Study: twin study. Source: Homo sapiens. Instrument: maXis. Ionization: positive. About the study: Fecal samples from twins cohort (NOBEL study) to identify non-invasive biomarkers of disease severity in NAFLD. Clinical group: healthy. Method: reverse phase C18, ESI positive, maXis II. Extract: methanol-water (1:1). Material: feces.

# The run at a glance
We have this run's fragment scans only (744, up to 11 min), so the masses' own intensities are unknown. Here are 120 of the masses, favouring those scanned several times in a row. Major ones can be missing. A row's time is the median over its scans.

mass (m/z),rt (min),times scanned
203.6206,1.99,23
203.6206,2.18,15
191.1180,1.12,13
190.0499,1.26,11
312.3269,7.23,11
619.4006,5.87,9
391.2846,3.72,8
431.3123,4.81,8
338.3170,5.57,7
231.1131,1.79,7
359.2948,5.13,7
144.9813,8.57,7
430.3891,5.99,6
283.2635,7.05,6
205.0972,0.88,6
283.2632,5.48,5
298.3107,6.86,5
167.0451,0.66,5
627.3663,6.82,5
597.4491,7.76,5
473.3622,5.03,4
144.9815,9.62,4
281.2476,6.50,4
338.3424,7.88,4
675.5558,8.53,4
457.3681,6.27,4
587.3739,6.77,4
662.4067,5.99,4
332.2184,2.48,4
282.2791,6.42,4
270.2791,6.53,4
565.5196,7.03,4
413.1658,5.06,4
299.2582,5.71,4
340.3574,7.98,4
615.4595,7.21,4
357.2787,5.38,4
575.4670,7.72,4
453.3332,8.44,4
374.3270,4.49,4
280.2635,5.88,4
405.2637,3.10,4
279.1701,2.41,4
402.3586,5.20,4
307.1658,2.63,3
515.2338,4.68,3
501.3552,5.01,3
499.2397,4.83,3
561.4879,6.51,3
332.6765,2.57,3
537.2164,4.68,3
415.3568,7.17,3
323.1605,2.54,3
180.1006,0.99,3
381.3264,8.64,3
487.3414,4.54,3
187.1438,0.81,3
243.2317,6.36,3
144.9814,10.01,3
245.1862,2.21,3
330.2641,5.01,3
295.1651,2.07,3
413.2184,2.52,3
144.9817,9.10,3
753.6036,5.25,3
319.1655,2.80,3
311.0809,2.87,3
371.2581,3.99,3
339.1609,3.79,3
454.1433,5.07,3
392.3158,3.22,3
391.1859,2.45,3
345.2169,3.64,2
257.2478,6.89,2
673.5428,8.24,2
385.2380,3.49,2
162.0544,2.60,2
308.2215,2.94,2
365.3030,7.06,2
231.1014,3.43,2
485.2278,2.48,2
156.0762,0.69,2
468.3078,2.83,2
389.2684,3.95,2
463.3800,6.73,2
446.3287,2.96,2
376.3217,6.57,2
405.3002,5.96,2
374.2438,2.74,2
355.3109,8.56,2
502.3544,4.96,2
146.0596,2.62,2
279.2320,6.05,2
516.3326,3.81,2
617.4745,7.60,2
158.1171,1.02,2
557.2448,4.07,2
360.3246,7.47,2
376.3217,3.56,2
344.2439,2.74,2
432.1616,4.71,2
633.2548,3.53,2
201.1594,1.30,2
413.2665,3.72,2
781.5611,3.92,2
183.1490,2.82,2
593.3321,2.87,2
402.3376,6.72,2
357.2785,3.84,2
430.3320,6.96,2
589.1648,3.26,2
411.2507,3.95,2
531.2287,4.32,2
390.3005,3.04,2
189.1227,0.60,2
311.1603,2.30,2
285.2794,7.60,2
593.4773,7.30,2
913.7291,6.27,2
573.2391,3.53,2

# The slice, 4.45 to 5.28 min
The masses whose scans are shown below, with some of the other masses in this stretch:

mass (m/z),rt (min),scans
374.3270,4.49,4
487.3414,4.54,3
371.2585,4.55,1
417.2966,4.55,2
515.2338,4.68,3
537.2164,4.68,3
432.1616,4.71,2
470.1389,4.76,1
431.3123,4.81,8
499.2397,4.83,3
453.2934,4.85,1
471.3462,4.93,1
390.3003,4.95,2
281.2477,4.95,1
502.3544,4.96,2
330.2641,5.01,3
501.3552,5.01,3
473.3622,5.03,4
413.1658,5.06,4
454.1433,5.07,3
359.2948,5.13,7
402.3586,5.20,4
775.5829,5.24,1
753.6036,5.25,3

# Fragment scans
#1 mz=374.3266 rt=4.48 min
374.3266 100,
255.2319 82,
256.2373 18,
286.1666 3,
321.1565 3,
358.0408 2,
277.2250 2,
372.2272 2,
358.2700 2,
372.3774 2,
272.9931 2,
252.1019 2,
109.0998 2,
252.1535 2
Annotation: Ion formula probably C21H44NO4+. Confidence 0.77.
Peak assignments:
  m/z 255.2319 C16H31O2+
  m/z 374.3266 C21H44NO4+ precursor

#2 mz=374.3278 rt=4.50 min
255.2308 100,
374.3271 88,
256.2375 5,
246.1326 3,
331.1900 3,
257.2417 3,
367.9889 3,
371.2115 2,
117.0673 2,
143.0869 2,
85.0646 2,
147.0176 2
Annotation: Ion formula probably C21H44NO4+. A better scan would help confirm this. Confidence 0.88.
Peak assignments:
  m/z 255.2308 C16H31O2+
  m/z 374.3271 C21H44NO4+ precursor

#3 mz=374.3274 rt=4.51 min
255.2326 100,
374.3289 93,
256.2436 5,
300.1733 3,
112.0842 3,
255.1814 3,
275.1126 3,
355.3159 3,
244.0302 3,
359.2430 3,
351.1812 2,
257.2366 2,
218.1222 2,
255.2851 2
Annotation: Tentative formulas, best first: C21H44NO4+, score 0.15. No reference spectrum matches.

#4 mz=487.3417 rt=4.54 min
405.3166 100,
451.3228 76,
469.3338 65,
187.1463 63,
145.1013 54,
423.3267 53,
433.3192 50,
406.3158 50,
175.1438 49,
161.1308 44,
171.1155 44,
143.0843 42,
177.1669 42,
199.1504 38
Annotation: Composition C30H47O5+; not identified further. A better scan would help confirm this.

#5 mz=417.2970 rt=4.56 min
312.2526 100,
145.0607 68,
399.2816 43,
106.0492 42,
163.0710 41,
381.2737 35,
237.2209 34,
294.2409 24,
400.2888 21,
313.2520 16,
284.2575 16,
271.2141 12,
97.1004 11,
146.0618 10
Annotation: Likely formula C21H40N2O6 ([M+H]+, ion C21H41N2O6+). Confidence 0.95. Class: Carboxylic acids and derivatives.
Peak assignments:
  m/z 97.1004 C7H13+
  m/z 106.0492 C3H8NO3+
  m/z 145.0607 C5H9N2O3+
  m/z 163.0710 C5H11N2O4+
  m/z 237.2209 C16H29O+
  m/z 284.2575 C17H34NO2+
  m/z 294.2409 C18H32NO2+
  m/z 312.2526 C18H34NO3+
  m/z 381.2737 C21H37N2O4+
  m/z 399.2816 C21H39N2O5+
Chance of each structure for C21H40N2O6 [M+H]+:
  20% CCCCCCCCCCCCCC(O)CC(=O)NCC(=O)NC(CO)C(=O)O (in silico)
  4% CC(C)CCCCCCCCCCC(O)CC(=O)NCC(=O)NC(CO)C(=O)O (in silico)
  76% not listed

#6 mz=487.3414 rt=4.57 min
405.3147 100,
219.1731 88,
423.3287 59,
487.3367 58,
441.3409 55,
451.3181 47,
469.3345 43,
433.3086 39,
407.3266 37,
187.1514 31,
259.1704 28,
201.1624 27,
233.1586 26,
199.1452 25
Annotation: Composition C30H47O5+; not identified further. A better scan would help confirm this.

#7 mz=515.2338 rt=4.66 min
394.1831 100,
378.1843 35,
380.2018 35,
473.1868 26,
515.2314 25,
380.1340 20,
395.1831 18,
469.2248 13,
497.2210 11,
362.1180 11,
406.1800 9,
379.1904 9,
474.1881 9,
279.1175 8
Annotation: Ion formula probably C31H32FN2O4+. Confidence 0.65.
Peak assignments:
  m/z 362.1180 C22H17FNO3+
  m/z 394.1831 C27H23FN2+•
  m/z 469.2248 C30H30FN2O2+
  m/z 473.1868 C28H26FN2O4+
  m/z 497.2210 C31H30FN2O3+
  m/z 515.2314 C31H32FN2O4+ precursor

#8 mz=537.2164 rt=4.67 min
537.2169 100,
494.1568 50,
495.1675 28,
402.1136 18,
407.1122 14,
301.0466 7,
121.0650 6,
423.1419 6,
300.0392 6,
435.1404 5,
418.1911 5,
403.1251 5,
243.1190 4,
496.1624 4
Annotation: Losses from the precursor: C3H6 to 495.1675. Low-mass fragments fit 121.0650 C8H9O+. No confident formula. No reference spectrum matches.

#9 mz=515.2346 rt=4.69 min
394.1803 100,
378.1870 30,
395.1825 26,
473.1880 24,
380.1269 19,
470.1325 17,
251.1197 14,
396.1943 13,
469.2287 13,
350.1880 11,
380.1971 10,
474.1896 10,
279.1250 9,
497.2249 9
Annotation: Losses from the precursor: C3H6 to 473.1880, CH2O2 to 469.2287. Tentative formulas, best first: C31H35N2O3S+, score 0.18. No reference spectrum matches.

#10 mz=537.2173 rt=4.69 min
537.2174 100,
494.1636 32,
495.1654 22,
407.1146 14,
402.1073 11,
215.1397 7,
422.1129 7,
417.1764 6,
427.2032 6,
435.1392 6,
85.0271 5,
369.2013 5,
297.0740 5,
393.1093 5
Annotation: No confident formula. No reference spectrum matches.

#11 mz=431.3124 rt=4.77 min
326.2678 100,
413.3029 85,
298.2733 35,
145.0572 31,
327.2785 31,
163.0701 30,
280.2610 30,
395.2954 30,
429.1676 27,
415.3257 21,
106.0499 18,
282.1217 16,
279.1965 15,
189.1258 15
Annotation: Ion formula probably C27H43O4+. A better scan would help confirm this. Some main peaks are unassigned, so the spectrum may be mixed.

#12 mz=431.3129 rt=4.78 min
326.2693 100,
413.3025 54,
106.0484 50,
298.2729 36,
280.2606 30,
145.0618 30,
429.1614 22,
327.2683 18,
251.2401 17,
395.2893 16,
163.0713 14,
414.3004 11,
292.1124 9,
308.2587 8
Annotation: Ion formula probably C27H43O4+. A better scan would help confirm this. Some main peaks are unassigned, so the spectrum may be mixed.

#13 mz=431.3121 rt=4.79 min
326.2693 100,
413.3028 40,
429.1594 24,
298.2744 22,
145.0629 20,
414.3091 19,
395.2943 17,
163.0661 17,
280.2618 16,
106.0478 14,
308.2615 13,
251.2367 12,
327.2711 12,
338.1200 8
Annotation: Ion formula probably C27H43O4+. A better scan would help confirm this. Some main peaks are unassigned, so the spectrum may be mixed.

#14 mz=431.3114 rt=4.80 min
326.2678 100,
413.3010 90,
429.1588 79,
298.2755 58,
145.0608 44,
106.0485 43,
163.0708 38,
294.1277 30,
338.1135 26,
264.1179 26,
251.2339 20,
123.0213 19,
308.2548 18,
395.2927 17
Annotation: Ion formula probably C22H43N2O6+. A better scan would help confirm this.

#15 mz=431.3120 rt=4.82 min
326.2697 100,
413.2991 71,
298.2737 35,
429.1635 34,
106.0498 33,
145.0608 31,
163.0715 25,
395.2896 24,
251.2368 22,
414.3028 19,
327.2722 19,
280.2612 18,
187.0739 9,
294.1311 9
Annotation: Likely formula C22H42N2O6 ([M+H]+, ion C22H43N2O6+). Confidence 0.97. Class: Carboxylic acids and derivatives.
Peak assignments:
  m/z 106.0498 C3H8NO3+
  m/z 145.0608 C5H9N2O3+
  m/z 163.0715 C5H11N2O4+
  m/z 187.0739 C12H11O2+
  m/z 251.2368 C17H31O+
  m/z 280.2612 C18H34NO+
  m/z 298.2737 C18H36NO2+
  m/z 326.2697 C19H36NO3+
  m/z 395.2896 C22H39N2O4+
  m/z 413.2991 C22H41N2O5+

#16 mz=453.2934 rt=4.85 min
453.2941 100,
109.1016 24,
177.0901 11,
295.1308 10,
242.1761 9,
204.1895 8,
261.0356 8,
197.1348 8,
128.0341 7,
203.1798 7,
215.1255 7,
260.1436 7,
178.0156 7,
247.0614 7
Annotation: Comes out with scan 15, and together they fit one molecule, C22H42N2O6, as [M+H]+ there and [M+Na]+ here. So this ion is probably C22H42N2NaO6+.
Peak assignments:
  m/z 109.1016 C8H13+
  m/z 128.0341 C5H6NO3+
  m/z 177.0901 C11H13O2+
  m/z 203.1798 C15H23+
  m/z 215.1255 C9H20NaO4+
  m/z 453.2941 C22H42N2NaO6+ precursor

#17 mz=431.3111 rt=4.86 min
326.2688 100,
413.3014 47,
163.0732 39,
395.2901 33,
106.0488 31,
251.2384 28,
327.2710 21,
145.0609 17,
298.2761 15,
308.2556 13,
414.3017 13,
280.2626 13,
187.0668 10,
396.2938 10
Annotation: Likely formula C22H42N2O6 ([M+H]+, ion C22H43N2O6+). Confidence 0.95.
Peak assignments:
  m/z 106.0488 C3H8NO3+
  m/z 145.0609 C5H9N2O3+
  m/z 280.2626 C18H34NO+
  m/z 308.2556 C19H34NO2+
  m/z 326.2688 C19H36NO3+
  m/z 395.2901 C22H39N2O4+
  m/z 413.3014 C22H41N2O5+
Chance of each structure for C22H42N2O6 [M+H]+:
  46% N-3-hydroxy-13-methyl-hexadecanoyl glycyl-serine, CC(C)CCCCCCCCCCCC(O)CC(=O)NCC(=O)NC(CO)C(=O)O
  4% CCCCCCCCCCCCCCC(O)CC(=O)NCC(=O)NC(CO)C(=O)O (in silico)
  50% not listed

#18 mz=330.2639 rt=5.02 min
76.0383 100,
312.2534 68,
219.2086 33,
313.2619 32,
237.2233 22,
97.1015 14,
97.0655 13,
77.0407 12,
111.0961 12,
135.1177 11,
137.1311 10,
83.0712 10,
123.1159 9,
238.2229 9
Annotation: Level 3: C18H35NO4 | [M+H]+ | 3-hydroxyhexadecanoyl glycine or isomer | CCCCCCCCCCCCCC(O)CC(=O)NCC(=O)O Chain isomers are possible.
Peak assignments:
  m/z 76.0383 C2H6NO2+
  m/z 97.1015 C7H13+
  m/z 123.1159 C9H15+
  m/z 137.1311 C10H17+
  m/z 219.2086 C16H27+
  m/z 312.2534 C18H34NO3+

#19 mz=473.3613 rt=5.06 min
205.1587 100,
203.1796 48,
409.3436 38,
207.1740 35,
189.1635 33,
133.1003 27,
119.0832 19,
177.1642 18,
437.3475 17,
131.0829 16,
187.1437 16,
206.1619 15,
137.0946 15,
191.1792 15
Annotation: Composition C30H49O4+; not identified further. Confidence 1.00. Class: Prenol lipids.
Peak assignments:
  m/z 133.1003 C10H13+
  m/z 137.0946 C9H13O+
  m/z 177.1642 C13H21+
  m/z 189.1635 C14H21+
  m/z 191.1792 C14H23+
  m/z 203.1796 C15H23+
  m/z 205.1587 C14H21O+
  m/z 207.1740 C14H23O+
  m/z 409.3436 C29H45O+
Chance of each structure for C30H48O4 [M+H]+:
  26% Maslinic acid, CC1(C)CCC2(C(=O)O)CCC3(C)C(=CCC4C5(C)CC(O)C(O)C(C)(C)C5CCC43C)C2C1
  5% Corosolic acid, CC1CCC2(C(=O)O)CCC3(C)C(=CCC4C5(C)CC(O)C(O)C(C)(C)C5CCC43C)C2C1C
  5% Pomolic acid, CC1CCC2(C(=O)O)CCC3(C)C(=CCC4C5(C)CCC(O)C(C)(C)C5CCC43C)C2C1(C)O
  64% not listed

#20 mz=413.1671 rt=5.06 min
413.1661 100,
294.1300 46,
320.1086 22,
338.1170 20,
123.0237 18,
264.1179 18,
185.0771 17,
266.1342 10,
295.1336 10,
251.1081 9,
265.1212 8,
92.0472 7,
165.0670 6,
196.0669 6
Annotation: Tentative formulas, best first: C23H23F2N2O3+, score 0.08. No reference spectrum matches.

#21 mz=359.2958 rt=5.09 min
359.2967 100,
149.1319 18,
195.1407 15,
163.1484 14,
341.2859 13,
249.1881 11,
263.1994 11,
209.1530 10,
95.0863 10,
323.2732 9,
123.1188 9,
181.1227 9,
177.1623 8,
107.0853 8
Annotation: Losses from the precursor: H2O to 341.2859, 2 H2O to 323.2732. Low-mass fragments fit 163.1484 C12H19+, 149.1319 C11H17+, 107.0853 C8H11+. No confident formula. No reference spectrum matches.

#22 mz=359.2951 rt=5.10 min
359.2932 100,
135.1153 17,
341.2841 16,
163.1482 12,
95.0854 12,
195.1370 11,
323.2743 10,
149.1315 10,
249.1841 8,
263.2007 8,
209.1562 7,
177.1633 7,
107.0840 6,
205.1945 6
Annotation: [M+H-H2O]+ of C24H40O3; best candidate, uncertain: Lithocholic acid, CC(CCC(=O)O)C1CCC2C3CCC4CC(O)CCC4(C)C3CCC12C. Confidence 0.52. Class: Steroids and steroid derivatives.
Peak assignments:
  m/z 95.0854 C7H11+
  m/z 149.1315 C11H17+
  m/z 163.1482 C12H19+
  m/z 177.1633 C13H21+
  m/z 195.1370 C12H19O2+
  m/z 205.1945 C15H25+
  m/z 249.1841 C16H25O2+
  m/z 263.2007 C17H27O2+
  m/z 323.2743 C24H35+
  m/z 341.2841 C24H37O+
  m/z 359.2932 C24H39O2+ precursor
Chance of each structure for C24H40O3 [M+H-H2O]+:
  52% Lithocholic acid, CC(CCC(=O)O)C1CCC2C3CCC4CC(O)CCC4(C)C3CCC12C
  4% CC(CCC(=O)O)C1CCC2C3CCC4(O)CCCCC4(C)C3CCC12C
  4% CC(CCC(=O)O)C1CCC2C3CCC4CCCC(O)C4(C)C3CCC12C
  40% not listed

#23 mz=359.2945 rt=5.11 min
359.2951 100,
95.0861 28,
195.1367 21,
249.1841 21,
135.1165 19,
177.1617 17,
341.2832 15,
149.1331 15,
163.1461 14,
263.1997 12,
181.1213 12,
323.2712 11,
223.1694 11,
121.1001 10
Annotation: Composition C24H39O2+; not identified further. Confidence 1.00.
Peak assignments:
  m/z 95.0861 C7H11+
  m/z 121.1001 C9H13+
  m/z 135.1165 C10H15+
  m/z 181.1213 C11H17O2+
  m/z 195.1367 C12H19O2+
  m/z 223.1694 C14H23O2+
  m/z 249.1841 C16H25O2+
  m/z 263.1997 C17H27O2+
  m/z 323.2712 C24H35+
  m/z 341.2832 C24H37O+
  m/z 359.2951 C24H39O2+ precursor

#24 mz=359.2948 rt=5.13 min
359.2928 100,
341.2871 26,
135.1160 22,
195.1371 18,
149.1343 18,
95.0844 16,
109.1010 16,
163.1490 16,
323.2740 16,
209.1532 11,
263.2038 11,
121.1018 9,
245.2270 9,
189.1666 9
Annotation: Composition C24H39O2+; not identified further. A better scan would help confirm this.

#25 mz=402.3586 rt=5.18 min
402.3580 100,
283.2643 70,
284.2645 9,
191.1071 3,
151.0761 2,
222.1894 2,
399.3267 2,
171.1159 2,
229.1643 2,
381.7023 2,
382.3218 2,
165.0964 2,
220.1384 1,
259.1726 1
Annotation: Composition C23H48NO4+; not identified further. A better scan would help confirm this.

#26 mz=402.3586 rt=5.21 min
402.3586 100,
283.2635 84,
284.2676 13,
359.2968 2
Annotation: Likely 2-hexadecanoyloxyethyl-bis(2-hydroxyethyl)-methylazanium, CCCCCCCCCCCCCCCC(=O)OCC[N+](C)(CCO)CCO or a close isomer (C23H48NO4, [M]+). Confidence 0.70.
Peak assignments:
  m/z 283.2635 C18H35O2+
  m/z 402.3586 C23H48NO4+ precursor

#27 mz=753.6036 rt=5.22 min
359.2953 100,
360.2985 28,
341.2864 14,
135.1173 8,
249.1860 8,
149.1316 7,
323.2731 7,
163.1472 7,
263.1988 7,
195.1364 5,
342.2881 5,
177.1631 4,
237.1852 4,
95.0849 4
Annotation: Composition C48H81O6+; not identified further. Confidence 1.00. Class: Steroids and steroid derivatives.
Peak assignments:
  m/z 135.1173 C10H15+
  m/z 149.1316 C11H17+
  m/z 163.1472 C12H19+
  m/z 177.1631 C13H21+
  m/z 195.1364 C12H19O2+
  m/z 263.1988 C17H27O2+
  m/z 323.2731 C24H35+
  m/z 359.2953 C24H39O2+

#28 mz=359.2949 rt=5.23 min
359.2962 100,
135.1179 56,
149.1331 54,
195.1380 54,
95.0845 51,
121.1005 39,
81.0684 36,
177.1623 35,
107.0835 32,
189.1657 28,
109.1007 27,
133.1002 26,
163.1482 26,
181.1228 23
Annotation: Low-mass fragments fit 163.1482 C12H19+, 133.1002 C10H13+, 121.1005 C9H13+, 109.1007 C8H13+, 95.0845 C7H11+. No confident formula. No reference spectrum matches.

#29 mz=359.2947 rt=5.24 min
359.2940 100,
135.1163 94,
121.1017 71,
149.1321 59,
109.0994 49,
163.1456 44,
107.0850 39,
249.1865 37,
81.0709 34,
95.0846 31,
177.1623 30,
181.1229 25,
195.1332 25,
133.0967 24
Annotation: Composition C24H39O2+; not identified further. A better scan would help confirm this.

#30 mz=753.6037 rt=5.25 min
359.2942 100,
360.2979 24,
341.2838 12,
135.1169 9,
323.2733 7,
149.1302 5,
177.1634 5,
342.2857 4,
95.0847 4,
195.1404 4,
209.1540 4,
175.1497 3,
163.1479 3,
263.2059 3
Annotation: Composition C48H81O6+; not identified further. Confidence 1.00.
Peak assignments:
  m/z 95.0847 C7H11+
  m/z 135.1169 C10H15+
  m/z 177.1634 C13H21+
  m/z 323.2733 C24H35+
  m/z 341.2838 C24H37O+
  m/z 359.2942 C24H39O2+

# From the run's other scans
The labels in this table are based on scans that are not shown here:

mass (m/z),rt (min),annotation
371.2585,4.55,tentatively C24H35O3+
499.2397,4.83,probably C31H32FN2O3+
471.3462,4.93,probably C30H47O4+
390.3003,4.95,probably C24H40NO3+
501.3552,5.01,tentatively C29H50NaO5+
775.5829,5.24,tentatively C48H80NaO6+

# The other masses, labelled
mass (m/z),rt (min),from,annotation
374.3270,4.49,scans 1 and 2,tentatively C21H44NO4+
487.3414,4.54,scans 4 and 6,probably C30H47O5+
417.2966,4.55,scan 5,probably C21H40N2O6 [M+H]+
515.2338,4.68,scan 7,tentatively C31H32FN2O4+
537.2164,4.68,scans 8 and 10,unassigned
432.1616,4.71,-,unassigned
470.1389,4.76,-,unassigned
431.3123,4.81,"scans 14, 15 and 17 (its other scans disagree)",probably C22H42N2O6 [M+H]+
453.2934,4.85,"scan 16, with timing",probably [M+Na]+ of the molecule that gives 431.3123 (C22H42N2O6)
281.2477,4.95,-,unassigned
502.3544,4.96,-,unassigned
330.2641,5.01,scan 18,"tentatively 3-hydroxyhexadecanoyl glycine or an isomer, C18H35NO4 [M+H]+"
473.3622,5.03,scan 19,C30H49O4+
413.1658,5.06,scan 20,unassigned
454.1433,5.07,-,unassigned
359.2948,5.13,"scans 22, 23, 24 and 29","tentatively Lithocholic acid, C24H40O3 [M+H-H2O]+"
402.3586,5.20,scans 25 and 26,"likely 2-hexadecanoyloxyethyl-bis(2-hydroxyethyl)-methylazanium or an isomer, C23H48NO4 [M]+, usually a lab contaminant"
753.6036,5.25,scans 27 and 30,C48H81O6+

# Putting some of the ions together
- At 4.81 min, 2 masses probably come from one molecule, C22H42N2O6: 431.3123 [M+H]+ and 453.2934 [M+Na]+.